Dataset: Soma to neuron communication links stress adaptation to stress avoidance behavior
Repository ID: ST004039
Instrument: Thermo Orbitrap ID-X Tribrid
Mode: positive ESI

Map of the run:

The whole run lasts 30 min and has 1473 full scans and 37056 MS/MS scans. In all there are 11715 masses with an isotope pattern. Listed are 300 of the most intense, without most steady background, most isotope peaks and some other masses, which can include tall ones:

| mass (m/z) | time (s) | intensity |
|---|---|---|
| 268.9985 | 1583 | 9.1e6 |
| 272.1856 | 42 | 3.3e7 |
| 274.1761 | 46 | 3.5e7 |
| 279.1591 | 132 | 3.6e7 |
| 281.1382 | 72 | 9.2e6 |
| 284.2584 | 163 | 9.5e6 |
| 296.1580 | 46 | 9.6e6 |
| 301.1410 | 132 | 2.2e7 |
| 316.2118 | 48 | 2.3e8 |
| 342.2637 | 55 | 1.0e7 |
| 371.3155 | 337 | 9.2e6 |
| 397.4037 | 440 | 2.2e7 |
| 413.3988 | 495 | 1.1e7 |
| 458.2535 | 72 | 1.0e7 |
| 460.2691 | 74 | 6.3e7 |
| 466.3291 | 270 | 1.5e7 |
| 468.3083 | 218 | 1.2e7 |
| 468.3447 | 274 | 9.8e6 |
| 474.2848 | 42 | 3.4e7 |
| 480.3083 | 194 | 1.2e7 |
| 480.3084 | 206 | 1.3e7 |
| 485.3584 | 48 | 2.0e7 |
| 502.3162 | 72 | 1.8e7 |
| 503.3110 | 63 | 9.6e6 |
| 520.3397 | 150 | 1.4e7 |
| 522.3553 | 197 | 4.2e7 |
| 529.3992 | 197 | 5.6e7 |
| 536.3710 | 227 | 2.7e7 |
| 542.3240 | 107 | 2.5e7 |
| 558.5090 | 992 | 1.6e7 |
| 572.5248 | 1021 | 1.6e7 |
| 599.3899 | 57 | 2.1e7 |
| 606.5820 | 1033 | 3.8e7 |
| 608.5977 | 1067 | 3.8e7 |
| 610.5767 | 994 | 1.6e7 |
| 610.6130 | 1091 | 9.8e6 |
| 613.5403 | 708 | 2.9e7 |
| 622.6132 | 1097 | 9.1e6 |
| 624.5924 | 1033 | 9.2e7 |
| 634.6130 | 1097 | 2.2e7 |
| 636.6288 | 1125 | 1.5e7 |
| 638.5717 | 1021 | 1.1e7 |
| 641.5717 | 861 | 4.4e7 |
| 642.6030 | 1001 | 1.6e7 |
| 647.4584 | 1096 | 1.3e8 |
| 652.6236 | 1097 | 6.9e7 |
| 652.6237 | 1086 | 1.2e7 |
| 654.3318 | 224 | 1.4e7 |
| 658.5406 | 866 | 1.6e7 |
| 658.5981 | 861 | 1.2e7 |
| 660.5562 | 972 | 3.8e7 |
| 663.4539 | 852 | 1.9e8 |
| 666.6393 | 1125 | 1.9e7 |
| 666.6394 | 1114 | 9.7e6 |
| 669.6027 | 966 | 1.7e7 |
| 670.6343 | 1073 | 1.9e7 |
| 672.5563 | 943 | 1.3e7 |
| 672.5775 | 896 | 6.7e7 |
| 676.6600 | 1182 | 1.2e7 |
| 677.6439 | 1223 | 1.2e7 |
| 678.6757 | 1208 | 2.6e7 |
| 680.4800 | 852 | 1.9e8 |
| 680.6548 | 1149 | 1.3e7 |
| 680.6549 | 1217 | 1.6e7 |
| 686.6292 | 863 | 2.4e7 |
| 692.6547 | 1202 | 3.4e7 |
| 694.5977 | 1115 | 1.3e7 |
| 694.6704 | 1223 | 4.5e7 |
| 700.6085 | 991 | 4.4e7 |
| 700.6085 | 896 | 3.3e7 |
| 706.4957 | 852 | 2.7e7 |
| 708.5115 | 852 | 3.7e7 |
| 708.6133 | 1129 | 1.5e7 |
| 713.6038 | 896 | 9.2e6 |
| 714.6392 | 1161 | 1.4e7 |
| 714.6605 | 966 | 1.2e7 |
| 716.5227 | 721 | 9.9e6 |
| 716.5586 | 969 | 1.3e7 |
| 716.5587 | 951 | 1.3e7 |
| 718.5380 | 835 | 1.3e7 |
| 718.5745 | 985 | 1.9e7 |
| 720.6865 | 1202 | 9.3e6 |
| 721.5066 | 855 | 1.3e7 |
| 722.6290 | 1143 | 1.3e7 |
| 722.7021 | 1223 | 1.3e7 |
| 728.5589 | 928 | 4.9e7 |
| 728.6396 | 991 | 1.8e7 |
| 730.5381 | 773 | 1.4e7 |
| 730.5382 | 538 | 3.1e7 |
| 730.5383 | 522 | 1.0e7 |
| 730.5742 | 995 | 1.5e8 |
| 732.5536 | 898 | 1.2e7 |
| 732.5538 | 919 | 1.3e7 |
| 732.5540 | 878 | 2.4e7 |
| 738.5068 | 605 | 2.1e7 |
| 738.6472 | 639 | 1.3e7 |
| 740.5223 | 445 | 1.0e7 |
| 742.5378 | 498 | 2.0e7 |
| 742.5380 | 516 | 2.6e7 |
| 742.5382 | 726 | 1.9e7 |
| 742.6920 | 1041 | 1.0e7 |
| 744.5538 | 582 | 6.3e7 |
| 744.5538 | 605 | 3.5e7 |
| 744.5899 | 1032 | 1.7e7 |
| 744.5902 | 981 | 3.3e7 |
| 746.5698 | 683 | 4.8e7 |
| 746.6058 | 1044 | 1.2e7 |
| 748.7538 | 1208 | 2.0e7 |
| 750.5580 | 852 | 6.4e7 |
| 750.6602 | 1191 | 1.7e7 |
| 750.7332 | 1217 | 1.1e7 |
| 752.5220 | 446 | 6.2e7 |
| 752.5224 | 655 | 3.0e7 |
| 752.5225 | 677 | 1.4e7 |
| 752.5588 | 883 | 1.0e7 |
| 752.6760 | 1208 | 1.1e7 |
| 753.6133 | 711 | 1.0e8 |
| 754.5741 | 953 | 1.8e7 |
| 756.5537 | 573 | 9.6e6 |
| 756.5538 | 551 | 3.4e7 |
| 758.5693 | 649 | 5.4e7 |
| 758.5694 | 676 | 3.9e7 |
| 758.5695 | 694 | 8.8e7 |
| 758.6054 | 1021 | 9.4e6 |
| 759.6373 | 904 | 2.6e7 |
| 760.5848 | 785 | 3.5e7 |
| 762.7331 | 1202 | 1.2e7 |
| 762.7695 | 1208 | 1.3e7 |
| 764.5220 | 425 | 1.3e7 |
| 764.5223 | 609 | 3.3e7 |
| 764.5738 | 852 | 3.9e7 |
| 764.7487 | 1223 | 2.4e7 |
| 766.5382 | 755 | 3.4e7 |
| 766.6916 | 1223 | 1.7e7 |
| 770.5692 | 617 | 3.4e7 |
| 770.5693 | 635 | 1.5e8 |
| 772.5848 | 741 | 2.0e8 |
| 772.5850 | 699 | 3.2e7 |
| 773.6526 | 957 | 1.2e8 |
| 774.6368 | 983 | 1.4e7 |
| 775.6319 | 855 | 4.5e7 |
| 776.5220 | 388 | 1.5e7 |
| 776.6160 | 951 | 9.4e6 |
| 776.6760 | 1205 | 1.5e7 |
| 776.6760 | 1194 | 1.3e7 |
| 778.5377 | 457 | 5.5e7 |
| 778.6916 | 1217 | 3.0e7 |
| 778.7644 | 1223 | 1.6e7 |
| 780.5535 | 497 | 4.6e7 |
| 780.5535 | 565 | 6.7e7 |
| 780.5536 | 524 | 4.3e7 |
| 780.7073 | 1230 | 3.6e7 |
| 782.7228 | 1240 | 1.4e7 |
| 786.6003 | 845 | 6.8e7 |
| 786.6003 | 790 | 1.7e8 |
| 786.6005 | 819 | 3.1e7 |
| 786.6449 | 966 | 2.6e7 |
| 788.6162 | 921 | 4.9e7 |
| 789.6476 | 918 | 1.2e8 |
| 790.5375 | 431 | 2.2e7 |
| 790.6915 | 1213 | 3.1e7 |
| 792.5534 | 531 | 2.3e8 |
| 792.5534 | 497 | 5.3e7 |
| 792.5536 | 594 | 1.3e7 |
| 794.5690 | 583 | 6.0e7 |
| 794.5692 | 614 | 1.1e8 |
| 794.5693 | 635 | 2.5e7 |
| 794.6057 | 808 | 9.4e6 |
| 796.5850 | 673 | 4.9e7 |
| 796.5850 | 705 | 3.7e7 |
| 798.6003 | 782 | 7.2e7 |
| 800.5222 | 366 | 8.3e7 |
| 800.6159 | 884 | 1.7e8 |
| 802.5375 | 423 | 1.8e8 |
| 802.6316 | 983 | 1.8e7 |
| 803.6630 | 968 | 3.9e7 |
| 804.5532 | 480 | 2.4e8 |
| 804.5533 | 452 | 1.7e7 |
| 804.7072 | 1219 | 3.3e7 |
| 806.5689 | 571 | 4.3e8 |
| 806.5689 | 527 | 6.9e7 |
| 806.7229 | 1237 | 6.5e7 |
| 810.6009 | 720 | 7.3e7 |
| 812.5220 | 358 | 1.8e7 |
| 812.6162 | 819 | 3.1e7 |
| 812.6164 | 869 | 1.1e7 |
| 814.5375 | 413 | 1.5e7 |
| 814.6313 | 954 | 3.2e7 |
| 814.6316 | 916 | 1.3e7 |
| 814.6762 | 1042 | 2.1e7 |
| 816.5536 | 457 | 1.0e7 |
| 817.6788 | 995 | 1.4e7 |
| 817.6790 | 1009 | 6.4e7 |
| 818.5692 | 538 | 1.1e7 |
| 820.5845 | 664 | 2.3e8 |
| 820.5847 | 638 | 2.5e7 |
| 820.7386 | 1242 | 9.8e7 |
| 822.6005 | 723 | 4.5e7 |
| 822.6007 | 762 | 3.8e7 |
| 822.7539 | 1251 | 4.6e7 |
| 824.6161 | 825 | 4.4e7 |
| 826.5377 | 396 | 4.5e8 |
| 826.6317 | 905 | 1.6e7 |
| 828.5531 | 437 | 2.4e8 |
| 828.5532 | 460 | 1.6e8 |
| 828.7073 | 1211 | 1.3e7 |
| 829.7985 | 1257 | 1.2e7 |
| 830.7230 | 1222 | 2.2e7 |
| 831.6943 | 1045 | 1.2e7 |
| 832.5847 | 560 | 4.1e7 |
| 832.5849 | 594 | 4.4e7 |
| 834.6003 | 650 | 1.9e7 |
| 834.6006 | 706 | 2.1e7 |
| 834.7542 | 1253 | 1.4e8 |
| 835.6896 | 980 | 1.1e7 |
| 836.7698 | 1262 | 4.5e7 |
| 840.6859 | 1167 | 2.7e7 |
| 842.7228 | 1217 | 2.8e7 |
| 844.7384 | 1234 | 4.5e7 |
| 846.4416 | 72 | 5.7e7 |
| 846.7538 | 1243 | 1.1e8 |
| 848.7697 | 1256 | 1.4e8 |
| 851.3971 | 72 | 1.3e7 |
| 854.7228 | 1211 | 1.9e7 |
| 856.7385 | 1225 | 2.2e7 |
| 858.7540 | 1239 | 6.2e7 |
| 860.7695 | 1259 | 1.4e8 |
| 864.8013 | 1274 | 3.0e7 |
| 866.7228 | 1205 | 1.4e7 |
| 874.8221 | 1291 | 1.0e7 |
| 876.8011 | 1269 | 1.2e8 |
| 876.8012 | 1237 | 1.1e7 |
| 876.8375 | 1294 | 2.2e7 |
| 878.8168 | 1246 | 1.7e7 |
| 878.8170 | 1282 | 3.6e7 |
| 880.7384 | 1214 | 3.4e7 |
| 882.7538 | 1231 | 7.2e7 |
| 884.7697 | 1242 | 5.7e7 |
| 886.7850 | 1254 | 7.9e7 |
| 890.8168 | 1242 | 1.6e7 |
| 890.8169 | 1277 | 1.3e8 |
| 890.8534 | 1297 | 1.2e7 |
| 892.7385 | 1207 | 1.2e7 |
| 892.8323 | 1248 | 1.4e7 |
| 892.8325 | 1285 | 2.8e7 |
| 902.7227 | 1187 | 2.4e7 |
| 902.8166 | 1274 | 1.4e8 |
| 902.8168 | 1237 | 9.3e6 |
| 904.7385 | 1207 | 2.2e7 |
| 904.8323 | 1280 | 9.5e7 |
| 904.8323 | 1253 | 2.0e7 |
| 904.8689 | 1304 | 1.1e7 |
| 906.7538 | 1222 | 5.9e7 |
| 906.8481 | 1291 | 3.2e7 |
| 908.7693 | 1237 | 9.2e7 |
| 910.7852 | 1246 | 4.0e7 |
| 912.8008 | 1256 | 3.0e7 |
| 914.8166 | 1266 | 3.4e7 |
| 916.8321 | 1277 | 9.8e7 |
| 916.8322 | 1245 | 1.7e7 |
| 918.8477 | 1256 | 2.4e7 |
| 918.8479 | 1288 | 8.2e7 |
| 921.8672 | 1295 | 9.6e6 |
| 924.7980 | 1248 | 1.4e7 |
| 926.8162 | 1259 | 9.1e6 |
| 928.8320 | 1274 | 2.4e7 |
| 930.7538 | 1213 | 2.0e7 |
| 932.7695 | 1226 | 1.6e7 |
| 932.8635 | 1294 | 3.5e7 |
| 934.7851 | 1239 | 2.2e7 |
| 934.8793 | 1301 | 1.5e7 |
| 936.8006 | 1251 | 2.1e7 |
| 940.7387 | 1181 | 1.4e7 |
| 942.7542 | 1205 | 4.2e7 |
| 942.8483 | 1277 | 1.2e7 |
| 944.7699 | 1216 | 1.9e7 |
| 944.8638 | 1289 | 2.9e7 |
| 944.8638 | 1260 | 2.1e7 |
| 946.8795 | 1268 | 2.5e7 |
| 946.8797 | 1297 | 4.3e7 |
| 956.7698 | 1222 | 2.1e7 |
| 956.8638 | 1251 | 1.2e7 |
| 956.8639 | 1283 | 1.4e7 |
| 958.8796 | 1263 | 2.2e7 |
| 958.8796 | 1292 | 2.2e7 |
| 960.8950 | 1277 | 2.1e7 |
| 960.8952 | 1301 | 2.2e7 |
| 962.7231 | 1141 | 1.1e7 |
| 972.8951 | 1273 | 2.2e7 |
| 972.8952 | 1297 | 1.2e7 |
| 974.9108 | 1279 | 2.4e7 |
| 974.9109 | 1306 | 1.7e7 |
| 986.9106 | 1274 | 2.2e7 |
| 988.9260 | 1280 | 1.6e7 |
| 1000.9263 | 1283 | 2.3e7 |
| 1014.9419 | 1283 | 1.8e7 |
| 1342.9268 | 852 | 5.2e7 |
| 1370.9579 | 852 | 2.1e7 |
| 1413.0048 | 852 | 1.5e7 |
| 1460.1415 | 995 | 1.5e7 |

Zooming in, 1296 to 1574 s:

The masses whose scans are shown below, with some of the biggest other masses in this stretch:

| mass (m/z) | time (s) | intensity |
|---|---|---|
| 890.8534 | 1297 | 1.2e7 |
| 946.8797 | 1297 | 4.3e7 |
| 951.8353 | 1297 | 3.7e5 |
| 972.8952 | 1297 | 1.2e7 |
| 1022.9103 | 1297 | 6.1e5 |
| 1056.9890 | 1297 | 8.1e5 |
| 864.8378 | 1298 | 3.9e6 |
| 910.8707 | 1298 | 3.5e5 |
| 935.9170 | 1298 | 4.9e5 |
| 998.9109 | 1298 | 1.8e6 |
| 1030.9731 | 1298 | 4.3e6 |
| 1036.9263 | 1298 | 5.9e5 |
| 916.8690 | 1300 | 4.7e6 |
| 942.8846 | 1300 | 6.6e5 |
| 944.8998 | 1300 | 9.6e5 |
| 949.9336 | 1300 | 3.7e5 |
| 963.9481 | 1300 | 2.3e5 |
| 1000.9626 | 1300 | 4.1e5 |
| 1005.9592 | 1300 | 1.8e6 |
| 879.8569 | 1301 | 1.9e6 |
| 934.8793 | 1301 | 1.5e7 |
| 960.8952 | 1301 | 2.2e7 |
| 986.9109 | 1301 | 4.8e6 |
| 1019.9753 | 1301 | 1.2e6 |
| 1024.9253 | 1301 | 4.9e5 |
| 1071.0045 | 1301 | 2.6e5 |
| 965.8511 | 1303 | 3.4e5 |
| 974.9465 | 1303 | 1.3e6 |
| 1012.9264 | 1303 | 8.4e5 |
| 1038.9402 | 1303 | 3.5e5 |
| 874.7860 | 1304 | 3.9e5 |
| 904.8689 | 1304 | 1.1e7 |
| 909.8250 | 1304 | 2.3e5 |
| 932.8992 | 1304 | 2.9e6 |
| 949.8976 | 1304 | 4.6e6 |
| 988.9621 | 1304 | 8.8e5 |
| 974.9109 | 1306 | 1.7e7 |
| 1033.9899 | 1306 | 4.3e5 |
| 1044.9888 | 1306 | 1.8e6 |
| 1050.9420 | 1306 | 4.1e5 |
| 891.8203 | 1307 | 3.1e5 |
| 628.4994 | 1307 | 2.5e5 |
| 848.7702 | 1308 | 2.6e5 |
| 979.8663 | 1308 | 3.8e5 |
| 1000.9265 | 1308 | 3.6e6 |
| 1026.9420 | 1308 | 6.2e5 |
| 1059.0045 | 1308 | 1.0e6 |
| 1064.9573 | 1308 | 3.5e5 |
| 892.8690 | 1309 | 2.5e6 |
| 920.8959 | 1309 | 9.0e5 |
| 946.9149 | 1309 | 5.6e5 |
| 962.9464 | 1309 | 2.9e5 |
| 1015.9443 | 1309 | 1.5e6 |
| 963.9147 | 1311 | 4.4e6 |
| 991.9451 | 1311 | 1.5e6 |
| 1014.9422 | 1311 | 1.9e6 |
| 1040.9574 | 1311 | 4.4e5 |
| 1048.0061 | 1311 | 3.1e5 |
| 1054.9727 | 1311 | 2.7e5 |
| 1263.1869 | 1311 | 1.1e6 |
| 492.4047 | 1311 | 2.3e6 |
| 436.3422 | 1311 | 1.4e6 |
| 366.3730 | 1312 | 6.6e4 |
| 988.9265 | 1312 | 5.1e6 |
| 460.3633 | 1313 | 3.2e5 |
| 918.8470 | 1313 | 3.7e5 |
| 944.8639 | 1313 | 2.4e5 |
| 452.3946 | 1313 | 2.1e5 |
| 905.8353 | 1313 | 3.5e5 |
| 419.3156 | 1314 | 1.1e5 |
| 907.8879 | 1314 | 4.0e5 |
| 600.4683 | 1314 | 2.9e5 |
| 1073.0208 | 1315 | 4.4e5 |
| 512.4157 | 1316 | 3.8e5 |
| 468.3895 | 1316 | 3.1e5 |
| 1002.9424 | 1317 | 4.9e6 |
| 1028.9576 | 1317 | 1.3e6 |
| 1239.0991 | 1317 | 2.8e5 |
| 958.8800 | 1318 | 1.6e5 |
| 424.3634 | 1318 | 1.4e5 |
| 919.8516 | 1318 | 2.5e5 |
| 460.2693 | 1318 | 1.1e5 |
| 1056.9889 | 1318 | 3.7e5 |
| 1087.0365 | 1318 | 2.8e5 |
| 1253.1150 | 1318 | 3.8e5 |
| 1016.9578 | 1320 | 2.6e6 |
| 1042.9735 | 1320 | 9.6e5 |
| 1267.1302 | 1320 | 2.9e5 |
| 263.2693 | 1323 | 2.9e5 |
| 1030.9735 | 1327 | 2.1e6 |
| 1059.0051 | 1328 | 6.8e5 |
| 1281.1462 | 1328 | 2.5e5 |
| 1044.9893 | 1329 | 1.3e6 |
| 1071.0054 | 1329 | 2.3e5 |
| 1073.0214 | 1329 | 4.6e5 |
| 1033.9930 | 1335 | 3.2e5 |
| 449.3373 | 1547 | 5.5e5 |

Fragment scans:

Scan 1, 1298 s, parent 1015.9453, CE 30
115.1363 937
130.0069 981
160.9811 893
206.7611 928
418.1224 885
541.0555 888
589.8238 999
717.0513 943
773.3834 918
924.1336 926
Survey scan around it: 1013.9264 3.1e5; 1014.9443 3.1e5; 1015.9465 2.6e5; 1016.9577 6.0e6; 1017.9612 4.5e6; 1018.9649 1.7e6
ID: Ion formula probably C65H124NO6+. What was isolated is the M+1 isotope of that ion.

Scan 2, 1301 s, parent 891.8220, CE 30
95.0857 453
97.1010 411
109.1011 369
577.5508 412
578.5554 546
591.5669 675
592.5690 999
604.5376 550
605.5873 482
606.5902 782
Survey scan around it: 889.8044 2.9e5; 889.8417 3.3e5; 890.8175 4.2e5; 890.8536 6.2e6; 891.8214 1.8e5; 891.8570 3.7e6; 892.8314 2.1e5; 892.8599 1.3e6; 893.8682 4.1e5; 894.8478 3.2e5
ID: The ion is C56H108NO6+. What was isolated is the M+1 isotope of that ion. The spectrum may be mixed.

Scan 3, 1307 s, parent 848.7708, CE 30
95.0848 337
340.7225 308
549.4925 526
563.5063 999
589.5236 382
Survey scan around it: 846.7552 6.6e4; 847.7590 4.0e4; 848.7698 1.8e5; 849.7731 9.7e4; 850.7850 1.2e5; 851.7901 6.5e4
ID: Ion formula probably C53H102NO6+.

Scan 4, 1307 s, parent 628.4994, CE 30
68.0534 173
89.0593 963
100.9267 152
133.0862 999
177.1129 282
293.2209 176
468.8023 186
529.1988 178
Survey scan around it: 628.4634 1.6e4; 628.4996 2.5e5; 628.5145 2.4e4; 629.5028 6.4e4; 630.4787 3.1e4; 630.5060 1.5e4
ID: Tentatively CCCCCCCCCCCCCCOCCOCCOCCOCCOCCOCCOCCOCCOCCO or a related isomer (C32H66O10, [M+NH4]+). This scan alone may not settle the call.
Peak formulas, by exact mass:
- 89.0593 = C4H9O2+
- 133.0862 = C6H13O3+
Candidates for C32H66O10 [M+NH4]+, with the chance of each:
- CCCCCCCCCCCCCCOCCOCCOCCOCCOCCOCCOCCOCCOCCO: 0.27
- CCCCCCCCOCCOCCOCCOCCOCCOCCOCCOCCOCCOCCCCCC: 0.03
- CCCCCCCOCCOCCOCCOCCOCCOCCOCCOCCOCCOCCCCCCC: 0.03
- something else: 0.67

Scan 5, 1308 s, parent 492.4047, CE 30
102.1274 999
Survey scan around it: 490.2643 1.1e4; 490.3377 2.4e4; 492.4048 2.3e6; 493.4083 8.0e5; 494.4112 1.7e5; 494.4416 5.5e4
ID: Ion formula probably C30H54NO4+.
Peak formulas, by exact mass:
- 102.1274 = C6H16N+

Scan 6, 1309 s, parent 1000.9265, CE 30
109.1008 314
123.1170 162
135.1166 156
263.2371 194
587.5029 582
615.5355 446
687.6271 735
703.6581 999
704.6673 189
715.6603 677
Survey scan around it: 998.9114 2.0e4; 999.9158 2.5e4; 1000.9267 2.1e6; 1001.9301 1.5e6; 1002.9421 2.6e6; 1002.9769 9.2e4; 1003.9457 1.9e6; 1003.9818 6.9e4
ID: Level 3: TG 61:3 | C64H118O6 | [M+NH4]+.
Peak formulas, by exact mass:
- 109.1008 = C8H13+
- 123.1170 = C9H15+
- 135.1166 = C10H15+
- 263.2371 = C18H31O+
- 587.5029 = C38H67O4+
- 615.5355 = C40H71O4+
- 687.6271 = C45H83O4+
- 703.6581 = C46H87O4+
- 715.6603 = C47H87O4+

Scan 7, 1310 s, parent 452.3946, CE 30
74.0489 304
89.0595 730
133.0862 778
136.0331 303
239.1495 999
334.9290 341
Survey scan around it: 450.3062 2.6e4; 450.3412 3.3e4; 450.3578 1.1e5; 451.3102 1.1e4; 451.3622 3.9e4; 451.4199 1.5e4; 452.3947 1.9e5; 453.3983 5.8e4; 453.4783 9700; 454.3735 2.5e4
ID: Likely CCCCCCCCCCCCCCOCCOCCOCCOCCOCCO or a close isomer (C24H50O6, [M+NH4]+). Class: Organooxygen compounds.
Peak formulas, by exact mass:
- 239.1495 = C10H23O6+

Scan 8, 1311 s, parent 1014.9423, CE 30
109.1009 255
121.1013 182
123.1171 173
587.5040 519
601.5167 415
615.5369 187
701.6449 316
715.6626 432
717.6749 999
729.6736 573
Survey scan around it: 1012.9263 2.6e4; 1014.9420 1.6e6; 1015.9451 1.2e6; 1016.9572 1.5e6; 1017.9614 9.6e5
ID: triacylglycerol; TG 62:3; C65H120O6; [M+NH4]+.
Peak formulas, by exact mass:
- 109.1009 = C8H13+
- 121.1013 = C9H13+
- 123.1171 = C9H15+
- 587.5040 = C38H67O4+
- 601.5167 = C39H69O4+
- 701.6449 = C46H85O4+
- 717.6749 = C47H89O4+
- 729.6736 = C48H89O4+

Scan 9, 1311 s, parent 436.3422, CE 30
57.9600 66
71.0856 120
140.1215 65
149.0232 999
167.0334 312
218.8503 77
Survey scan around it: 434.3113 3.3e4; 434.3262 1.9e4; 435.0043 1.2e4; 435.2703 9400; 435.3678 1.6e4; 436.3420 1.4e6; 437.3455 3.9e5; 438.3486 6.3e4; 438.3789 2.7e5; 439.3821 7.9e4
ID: Likely formula C26H42O4 ([M+NH4]+, ion C26H46NO4+). Class: Benzene and substituted derivatives.
Peak formulas, by exact mass:
- 71.0856 = C5H11+
- 149.0232 = C8H5O3+
- 167.0334 = C8H7O4+
Candidates for C26H42O4 [M+NH4]+, with the chance of each:
- Dinonyl phthalate, CCCCCCCCCOC(=O)c1ccccc1C(=O)OCCCCCCCCC: 0.11
- Octyl decyl phthalate, CCCCCCCCCCOC(=O)c1ccccc1C(=O)OCCCCCCCC: 0.05
- 1-O-heptyl 2-O-undecyl benzene-1,2-dicarboxylate, CCCCCCCCCCCOC(=O)c1ccccc1C(=O)OCCCCCCC: 0.04
- bis(2-ethylheptyl) benzene-1,2-dicarboxylate, CCCCCC(CC)COC(=O)c1ccccc1C(=O)OCC(CC)CCCCC: 0.03
- something else: 0.77

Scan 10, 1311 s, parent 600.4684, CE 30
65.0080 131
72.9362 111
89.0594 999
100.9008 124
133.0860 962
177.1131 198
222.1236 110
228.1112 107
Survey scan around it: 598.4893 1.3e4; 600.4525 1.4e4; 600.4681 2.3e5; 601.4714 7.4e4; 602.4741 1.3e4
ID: Likely Polidocanol, CCCCCCCCCCCCOCCOCCOCCOCCOCCOCCOCCOCCOCCO or a close isomer (C30H62O10, [M+NH4]+). Class: Organooxygen compounds.
Peak formulas, by exact mass:
- 89.0594 = C4H9O2+
- 133.0860 = C6H13O3+

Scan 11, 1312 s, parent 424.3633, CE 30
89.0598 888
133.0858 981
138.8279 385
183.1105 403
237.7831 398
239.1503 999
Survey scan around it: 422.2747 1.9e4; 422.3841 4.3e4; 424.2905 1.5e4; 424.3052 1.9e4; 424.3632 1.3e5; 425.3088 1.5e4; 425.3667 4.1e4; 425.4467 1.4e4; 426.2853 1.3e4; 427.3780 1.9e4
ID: Ion formula probably C22H50NO6+. This scan alone may not settle the call.

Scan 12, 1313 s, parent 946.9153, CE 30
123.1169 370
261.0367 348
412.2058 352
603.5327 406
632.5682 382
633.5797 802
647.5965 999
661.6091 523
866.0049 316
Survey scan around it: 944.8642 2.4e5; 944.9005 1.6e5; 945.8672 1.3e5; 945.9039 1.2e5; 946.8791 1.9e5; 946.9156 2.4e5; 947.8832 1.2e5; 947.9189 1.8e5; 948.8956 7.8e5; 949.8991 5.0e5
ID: Ion formula probably C61H120NO5+. This scan alone may not settle the call.

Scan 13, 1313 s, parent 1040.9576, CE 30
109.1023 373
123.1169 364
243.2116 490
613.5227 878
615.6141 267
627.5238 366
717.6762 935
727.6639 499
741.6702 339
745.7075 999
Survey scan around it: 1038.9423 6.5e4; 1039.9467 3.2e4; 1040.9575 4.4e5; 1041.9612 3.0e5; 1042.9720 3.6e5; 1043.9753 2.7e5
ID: Ion formula probably C67H126NO6+.

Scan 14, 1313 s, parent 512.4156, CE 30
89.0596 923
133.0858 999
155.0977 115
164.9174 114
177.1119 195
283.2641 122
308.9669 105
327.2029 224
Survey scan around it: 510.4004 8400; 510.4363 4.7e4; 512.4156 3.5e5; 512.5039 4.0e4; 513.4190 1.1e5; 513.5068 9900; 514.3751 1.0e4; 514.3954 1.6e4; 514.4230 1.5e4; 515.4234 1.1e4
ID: Likely formula C26H54O8 ([M+NH4]+, ion C26H58NO8+). Class: Organooxygen compounds.
Peak formulas, by exact mass:
- 89.0596 = C4H9O2+
- 133.0858 = C6H13O3+
- 177.1119 = C8H17O4+

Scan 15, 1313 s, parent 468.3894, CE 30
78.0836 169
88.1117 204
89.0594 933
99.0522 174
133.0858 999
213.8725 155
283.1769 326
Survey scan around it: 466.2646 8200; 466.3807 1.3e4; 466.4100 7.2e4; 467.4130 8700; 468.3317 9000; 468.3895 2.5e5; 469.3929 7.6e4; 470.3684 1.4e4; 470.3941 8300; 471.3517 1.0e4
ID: Ion formula probably C24H54NO7+. Class: Organooxygen compounds.

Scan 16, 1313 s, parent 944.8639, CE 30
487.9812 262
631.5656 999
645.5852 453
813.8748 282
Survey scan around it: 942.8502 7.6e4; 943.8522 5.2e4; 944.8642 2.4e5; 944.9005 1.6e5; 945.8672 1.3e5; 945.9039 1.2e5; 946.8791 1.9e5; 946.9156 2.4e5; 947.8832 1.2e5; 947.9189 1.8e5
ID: Ion formula probably C60H114NO6+.
Peak formulas, by exact mass:
- 631.5656 = C41H75O4+

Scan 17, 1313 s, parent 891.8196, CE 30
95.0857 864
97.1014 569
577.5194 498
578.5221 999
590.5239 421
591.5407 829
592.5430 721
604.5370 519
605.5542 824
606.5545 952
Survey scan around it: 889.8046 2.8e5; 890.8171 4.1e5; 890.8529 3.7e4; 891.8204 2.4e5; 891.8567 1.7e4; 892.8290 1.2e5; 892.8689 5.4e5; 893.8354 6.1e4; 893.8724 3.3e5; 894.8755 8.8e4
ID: The ion is C56H108NO6+. What was isolated is the M+1 isotope of that ion.

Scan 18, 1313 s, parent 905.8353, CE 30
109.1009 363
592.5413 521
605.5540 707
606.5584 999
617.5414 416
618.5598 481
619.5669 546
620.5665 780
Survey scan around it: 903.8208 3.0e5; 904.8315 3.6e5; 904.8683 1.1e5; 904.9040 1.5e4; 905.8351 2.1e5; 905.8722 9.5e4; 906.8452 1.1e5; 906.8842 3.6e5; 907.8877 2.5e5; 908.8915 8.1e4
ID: Ion formula probably C57H110NO6+. What was isolated is the M+1 isotope of that ion.

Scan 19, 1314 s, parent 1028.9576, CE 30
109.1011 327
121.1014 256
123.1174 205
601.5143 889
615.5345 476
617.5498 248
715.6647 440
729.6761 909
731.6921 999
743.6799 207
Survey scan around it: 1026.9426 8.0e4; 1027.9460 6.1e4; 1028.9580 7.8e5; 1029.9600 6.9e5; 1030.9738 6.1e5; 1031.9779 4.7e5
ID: Likely formula C66H122O6 ([M+NH4]+, ion C66H126NO6+). Class: Glycerolipids.
Peak formulas, by exact mass:
- 109.1011 = C8H13+
- 121.1014 = C9H13+
- 123.1174 = C9H15+
- 615.5345 = C40H71O4+
- 617.5498 = C40H73O4+
- 729.6761 = C48H89O4+
- 731.6921 = C48H91O4+

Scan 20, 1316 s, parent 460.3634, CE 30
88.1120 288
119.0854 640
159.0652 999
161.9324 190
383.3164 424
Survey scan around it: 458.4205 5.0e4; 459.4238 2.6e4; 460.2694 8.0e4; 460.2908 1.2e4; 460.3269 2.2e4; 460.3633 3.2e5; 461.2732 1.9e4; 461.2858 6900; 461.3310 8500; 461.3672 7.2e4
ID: The ion is C25H50NO6+. Class: Glycerolipids.
Peak formulas, by exact mass:
- 119.0854 = C9H11+
- 159.0652 = C7H11O4+

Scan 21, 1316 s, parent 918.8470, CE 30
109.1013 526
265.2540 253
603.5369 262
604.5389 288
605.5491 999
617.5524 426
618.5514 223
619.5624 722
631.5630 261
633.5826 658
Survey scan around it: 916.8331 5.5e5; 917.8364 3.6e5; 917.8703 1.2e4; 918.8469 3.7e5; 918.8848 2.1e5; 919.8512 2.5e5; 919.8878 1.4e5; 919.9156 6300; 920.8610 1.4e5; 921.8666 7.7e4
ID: [M+NH4]+ of TG 55:2, C58H108O6 (rule-based lipid annotation).
Peak formulas, by exact mass:
- 109.1013 = C8H13+
- 605.5491 = C39H73O4+

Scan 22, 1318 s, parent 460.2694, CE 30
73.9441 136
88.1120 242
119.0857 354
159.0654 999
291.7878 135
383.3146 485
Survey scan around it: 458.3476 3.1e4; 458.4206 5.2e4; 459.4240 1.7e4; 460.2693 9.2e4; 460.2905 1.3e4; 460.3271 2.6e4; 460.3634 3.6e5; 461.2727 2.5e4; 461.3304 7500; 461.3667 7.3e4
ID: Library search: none. No formula scored well. By mass alone: 159.0654 C7H11O4+, 119.0857 C9H11+, 88.1120 C5H14N+. The spectrum may be mixed.

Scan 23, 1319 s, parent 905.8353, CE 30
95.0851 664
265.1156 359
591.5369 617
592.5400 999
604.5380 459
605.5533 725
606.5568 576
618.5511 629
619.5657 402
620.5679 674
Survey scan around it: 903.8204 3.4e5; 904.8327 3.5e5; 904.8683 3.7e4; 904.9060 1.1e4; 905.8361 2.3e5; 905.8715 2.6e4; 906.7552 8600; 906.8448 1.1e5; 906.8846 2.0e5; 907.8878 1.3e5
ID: Ion formula probably C57H110NO6+. What was isolated is the M+1 isotope of that ion.

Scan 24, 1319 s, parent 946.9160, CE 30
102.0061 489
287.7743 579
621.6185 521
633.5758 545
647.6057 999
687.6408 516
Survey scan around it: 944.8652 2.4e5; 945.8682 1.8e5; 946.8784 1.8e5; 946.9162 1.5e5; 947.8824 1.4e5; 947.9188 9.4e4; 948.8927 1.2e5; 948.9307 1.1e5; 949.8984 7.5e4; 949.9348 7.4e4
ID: Ion formula probably C61H120NO5+. This scan alone may not settle the call. Some main peaks are unassigned, so the spectrum may be mixed. The spectrum may be mixed.

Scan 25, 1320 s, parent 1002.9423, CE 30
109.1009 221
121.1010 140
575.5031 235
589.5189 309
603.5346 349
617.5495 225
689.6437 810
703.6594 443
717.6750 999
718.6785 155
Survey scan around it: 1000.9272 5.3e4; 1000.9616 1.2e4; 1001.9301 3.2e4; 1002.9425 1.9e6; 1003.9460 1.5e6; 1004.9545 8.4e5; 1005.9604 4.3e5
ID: Lipid: TG 61:2 (C64H120O6, [M+NH4]+).
Peak formulas, by exact mass:
- 109.1009 = C8H13+
- 121.1010 = C9H13+
- 575.5031 = C37H67O4+
- 589.5189 = C38H69O4+
- 603.5346 = C39H71O4+
- 617.5495 = C40H73O4+
- 689.6437 = C45H85O4+
- 703.6594 = C46H87O4+
- 717.6750 = C47H89O4+

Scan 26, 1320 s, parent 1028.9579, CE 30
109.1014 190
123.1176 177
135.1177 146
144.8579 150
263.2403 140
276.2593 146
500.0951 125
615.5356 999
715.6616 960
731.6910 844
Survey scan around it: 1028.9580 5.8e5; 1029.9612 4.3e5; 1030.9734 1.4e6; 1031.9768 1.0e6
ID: The ion is C66H126NO6+.

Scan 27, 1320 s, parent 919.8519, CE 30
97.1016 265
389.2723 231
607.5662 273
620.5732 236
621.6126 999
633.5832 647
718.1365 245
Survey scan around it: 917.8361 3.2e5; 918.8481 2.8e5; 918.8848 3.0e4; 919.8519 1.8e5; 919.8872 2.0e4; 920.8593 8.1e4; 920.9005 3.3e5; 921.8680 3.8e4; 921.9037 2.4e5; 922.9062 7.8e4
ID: The ion is C58H112NO6+. What was isolated is the M+1 isotope of that ion.

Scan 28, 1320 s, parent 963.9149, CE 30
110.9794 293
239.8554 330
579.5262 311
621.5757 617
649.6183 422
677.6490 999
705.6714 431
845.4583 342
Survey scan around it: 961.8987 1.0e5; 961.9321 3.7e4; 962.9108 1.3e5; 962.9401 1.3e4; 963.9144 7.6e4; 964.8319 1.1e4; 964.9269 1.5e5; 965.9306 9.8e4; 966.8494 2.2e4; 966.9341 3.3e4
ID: Ion formula probably C61H120NO6+. What was isolated is the M+1 isotope of that ion.

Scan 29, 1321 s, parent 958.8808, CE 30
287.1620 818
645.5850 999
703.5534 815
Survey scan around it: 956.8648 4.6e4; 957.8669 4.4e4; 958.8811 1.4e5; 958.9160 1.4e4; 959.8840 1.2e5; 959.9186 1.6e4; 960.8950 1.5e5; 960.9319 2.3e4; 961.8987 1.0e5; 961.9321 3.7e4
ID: Ion formula probably C61H116NO6+. This scan alone may not settle the call.

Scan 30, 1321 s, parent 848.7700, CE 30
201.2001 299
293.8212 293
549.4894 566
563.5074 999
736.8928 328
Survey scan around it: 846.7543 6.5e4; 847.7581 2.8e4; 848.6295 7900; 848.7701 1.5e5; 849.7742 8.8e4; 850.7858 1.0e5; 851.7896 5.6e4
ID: Ion formula probably C53H102NO6+.

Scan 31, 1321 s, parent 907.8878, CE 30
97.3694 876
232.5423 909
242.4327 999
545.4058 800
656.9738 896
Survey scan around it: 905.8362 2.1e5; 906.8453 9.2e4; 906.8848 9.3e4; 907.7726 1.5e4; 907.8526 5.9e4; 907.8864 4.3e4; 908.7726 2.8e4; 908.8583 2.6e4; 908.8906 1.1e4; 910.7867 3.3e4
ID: Ion formula probably C58H116NO5+. What was isolated is the M+1 isotope of that ion. The spectrum may be mixed.

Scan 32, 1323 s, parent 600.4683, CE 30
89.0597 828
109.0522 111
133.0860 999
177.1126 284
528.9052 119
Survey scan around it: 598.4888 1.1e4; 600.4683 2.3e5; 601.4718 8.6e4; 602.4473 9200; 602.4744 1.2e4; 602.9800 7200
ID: Likely Polidocanol, CCCCCCCCCCCCOCCOCCOCCOCCOCCOCCOCCOCCOCCO or a close isomer (C30H62O10, [M+NH4]+). Class: Organooxygen compounds.
Peak formulas, by exact mass:
- 89.0597 = C4H9O2+
- 133.0860 = C6H13O3+
- 177.1126 = C8H17O4+

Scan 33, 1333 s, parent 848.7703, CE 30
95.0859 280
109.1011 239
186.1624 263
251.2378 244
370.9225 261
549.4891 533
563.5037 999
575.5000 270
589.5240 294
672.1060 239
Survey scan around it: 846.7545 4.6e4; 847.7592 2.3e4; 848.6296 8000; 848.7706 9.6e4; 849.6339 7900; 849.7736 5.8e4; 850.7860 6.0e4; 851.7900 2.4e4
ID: Level 3: TG 50:2 | C53H98O6 | [M+NH4]+.
Peak formulas, by exact mass:
- 95.0859 = C7H11+
- 109.1011 = C8H13+
- 563.5037 = C36H67O4+

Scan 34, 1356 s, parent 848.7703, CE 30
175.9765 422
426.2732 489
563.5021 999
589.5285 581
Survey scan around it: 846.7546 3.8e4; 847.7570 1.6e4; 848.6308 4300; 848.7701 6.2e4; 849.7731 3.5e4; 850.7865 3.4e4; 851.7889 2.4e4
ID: Likely formula C53H98O6 ([M+NH4]+, ion C53H102NO6+).

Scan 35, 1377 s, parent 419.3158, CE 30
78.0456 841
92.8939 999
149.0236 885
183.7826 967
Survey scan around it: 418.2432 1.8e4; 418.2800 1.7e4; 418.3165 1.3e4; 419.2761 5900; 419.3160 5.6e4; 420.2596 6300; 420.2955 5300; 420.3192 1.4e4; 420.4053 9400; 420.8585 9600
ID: The ion is C26H43O4+. This scan alone may not settle the call. Some main peaks are unassigned, so the spectrum may be mixed.

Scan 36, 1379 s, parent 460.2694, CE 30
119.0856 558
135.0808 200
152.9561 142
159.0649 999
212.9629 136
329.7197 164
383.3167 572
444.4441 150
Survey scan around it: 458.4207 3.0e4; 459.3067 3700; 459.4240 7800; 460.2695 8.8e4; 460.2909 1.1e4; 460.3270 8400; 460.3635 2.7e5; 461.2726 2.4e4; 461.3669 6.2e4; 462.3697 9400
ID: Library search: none. No formula scored well. By mass alone: 159.0649 C7H11O4+, 119.0856 C9H11+. The spectrum may be mixed.

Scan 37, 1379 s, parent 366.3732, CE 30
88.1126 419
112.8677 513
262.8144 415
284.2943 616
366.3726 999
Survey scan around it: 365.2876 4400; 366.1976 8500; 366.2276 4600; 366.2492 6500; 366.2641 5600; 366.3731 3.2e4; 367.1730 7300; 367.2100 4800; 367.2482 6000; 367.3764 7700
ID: The ion is C24H48NO+.
Peak formulas, by exact mass:
- 88.1126 = C5H14N+
- 284.2943 = C18H38NO+ (C6H10 lost)
- 366.3726 = precursor

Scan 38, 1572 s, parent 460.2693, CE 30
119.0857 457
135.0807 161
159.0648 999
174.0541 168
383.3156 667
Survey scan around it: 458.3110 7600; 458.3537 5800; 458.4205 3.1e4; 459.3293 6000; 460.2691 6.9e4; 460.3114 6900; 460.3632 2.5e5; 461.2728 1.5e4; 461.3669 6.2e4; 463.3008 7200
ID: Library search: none. No formula scored well. By mass alone: 159.0648 C7H11O4+, 135.0807 C9H11O+, 119.0857 C9H11+. The spectrum may be mixed.

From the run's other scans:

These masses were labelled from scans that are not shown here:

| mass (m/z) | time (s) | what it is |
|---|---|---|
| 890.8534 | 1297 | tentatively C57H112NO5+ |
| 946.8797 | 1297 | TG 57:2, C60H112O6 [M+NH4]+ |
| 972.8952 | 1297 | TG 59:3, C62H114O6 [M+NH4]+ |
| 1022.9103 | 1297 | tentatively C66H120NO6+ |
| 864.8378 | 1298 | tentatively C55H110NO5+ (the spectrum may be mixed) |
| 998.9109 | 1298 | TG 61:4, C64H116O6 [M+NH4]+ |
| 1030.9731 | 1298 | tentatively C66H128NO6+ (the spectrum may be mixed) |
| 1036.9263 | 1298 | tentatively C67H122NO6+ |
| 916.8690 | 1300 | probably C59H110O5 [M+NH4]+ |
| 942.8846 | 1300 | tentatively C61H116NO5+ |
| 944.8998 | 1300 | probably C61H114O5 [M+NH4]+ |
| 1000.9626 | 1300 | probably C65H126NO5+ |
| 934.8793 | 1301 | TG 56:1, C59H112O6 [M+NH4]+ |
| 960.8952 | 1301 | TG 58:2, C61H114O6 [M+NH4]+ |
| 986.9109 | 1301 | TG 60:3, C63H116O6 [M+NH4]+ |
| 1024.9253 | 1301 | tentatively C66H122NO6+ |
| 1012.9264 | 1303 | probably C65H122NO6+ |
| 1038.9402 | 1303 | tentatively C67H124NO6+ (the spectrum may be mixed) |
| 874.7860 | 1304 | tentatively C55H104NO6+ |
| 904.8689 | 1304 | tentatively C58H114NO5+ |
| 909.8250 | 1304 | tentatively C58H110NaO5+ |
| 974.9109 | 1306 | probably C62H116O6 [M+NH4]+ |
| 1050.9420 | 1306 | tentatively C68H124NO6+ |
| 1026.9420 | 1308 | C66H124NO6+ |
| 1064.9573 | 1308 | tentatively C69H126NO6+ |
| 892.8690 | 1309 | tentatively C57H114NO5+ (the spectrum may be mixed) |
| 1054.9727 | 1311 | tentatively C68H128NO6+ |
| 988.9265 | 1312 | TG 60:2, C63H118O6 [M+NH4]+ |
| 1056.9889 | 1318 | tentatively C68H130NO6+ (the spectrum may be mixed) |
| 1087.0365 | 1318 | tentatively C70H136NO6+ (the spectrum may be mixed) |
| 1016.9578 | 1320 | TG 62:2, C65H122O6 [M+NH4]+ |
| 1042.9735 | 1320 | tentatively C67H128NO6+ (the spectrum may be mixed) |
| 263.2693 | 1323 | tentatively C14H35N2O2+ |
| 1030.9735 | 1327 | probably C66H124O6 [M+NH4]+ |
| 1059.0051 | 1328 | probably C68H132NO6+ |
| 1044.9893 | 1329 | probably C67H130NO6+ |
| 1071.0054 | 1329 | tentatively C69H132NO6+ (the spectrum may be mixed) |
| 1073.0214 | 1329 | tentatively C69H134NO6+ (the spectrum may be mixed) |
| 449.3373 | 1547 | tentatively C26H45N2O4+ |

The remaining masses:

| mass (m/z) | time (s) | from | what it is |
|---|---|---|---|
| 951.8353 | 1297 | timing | probably [M+Na]+ of the molecule that gives 946.8797 (TG 57:2) |
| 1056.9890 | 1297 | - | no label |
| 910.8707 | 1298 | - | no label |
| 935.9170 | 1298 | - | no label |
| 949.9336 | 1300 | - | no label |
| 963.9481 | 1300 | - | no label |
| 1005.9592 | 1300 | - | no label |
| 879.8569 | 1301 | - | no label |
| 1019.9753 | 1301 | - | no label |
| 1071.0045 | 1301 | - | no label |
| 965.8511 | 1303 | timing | probably [M+Na]+ of the molecule that gives 960.8952 (TG 58:2) |
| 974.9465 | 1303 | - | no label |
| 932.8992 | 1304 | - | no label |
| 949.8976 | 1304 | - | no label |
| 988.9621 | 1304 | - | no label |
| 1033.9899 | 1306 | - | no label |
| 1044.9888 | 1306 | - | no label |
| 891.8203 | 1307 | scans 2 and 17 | perhaps an isotope peak of C56H108NO6+ |
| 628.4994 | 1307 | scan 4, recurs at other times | tentatively CCCCCCCCCCCCCCOCCOCCOCCOCCOCCOCCOCCOCCOCCO or an isomer, C32H66O10 [M+NH4]+, usually a lab contaminant (perhaps background, or a peak's tail) |
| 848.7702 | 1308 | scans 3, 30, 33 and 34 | TG 50:2, C53H98O6 [M+NH4]+ |
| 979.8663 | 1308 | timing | probably [M+Na]+ of the molecule that gives 974.9109 (C62H116O6) |
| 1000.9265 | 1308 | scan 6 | TG 61:3, C64H118O6 [M+NH4]+ |
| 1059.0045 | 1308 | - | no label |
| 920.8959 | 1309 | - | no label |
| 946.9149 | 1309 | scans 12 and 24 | tentatively C61H120NO5+ |
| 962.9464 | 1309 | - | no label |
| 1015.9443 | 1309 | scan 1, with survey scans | probably an isotope peak of 1014.9422 |
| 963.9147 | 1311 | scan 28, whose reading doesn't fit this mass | no label |
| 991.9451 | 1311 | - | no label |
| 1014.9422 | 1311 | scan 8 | TG 62:3, C65H120O6 [M+NH4]+ |
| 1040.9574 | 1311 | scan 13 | tentatively C67H126NO6+ |
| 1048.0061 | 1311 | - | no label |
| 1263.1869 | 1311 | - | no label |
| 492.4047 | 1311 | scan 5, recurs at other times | tentatively C30H54NO4+ (perhaps background, or a peak's tail) |
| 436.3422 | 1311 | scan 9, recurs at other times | probably C26H42O4 [M+NH4]+ (perhaps background, or a peak's tail) |
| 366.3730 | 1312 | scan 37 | C24H48NO+ |
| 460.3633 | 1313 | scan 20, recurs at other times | C25H50NO6+ (perhaps background, or a peak's tail) |
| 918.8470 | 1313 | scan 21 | TG 55:2, C58H108O6 [M+NH4]+ |
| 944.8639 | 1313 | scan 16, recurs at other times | tentatively C60H114NO6+ (perhaps background, or a peak's tail) |
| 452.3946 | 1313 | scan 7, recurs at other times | likely CCCCCCCCCCCCCCOCCOCCOCCOCCOCCO or an isomer, C24H50O6 [M+NH4]+, usually a lab contaminant (perhaps background, or a peak's tail) |
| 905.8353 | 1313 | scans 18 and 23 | perhaps an isotope peak of C57H110NO6+ |
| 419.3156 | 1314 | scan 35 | probably C26H43O4+ (the spectrum may be mixed) |
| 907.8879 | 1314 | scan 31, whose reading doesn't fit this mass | no label |
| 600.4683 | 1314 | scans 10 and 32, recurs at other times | likely Polidocanol or an isomer, C30H62O10 [M+NH4]+, usually a lab contaminant (perhaps background, or a peak's tail) |
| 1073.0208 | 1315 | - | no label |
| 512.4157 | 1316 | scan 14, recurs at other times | probably C26H54O8 [M+NH4]+ (perhaps background, or a peak's tail) |
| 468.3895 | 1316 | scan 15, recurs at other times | tentatively C24H54NO7+ (perhaps background, or a peak's tail) |
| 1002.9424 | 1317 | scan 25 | TG 61:2, C64H120O6 [M+NH4]+ |
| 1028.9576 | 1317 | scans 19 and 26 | probably C66H122O6 [M+NH4]+ |
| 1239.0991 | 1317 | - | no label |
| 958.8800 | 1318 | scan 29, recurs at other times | tentatively C61H116NO6+ (perhaps background, or a peak's tail) |
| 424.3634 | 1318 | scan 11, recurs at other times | tentatively C22H50NO6+ (perhaps background, or a peak's tail) |
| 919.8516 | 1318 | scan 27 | perhaps an isotope peak of C58H112NO6+ |
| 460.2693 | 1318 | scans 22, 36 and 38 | no label |
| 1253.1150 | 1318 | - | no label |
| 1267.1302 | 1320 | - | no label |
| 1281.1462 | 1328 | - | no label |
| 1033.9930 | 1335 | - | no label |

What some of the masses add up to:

- At 1297 s, 2 masses probably come from one molecule, TG 57:2 (C60H112O6): 946.8797 [M+NH4]+ and 951.8353 [M+Na]+.
- At 1301 s, 2 masses probably come from one molecule, TG 58:2 (C61H114O6): 960.8952 [M+NH4]+ and 965.8511 [M+Na]+.
- At 1306 s, 2 masses probably come from one molecule, C62H116O6: 974.9109 [M+NH4]+ and 979.8663 [M+Na]+.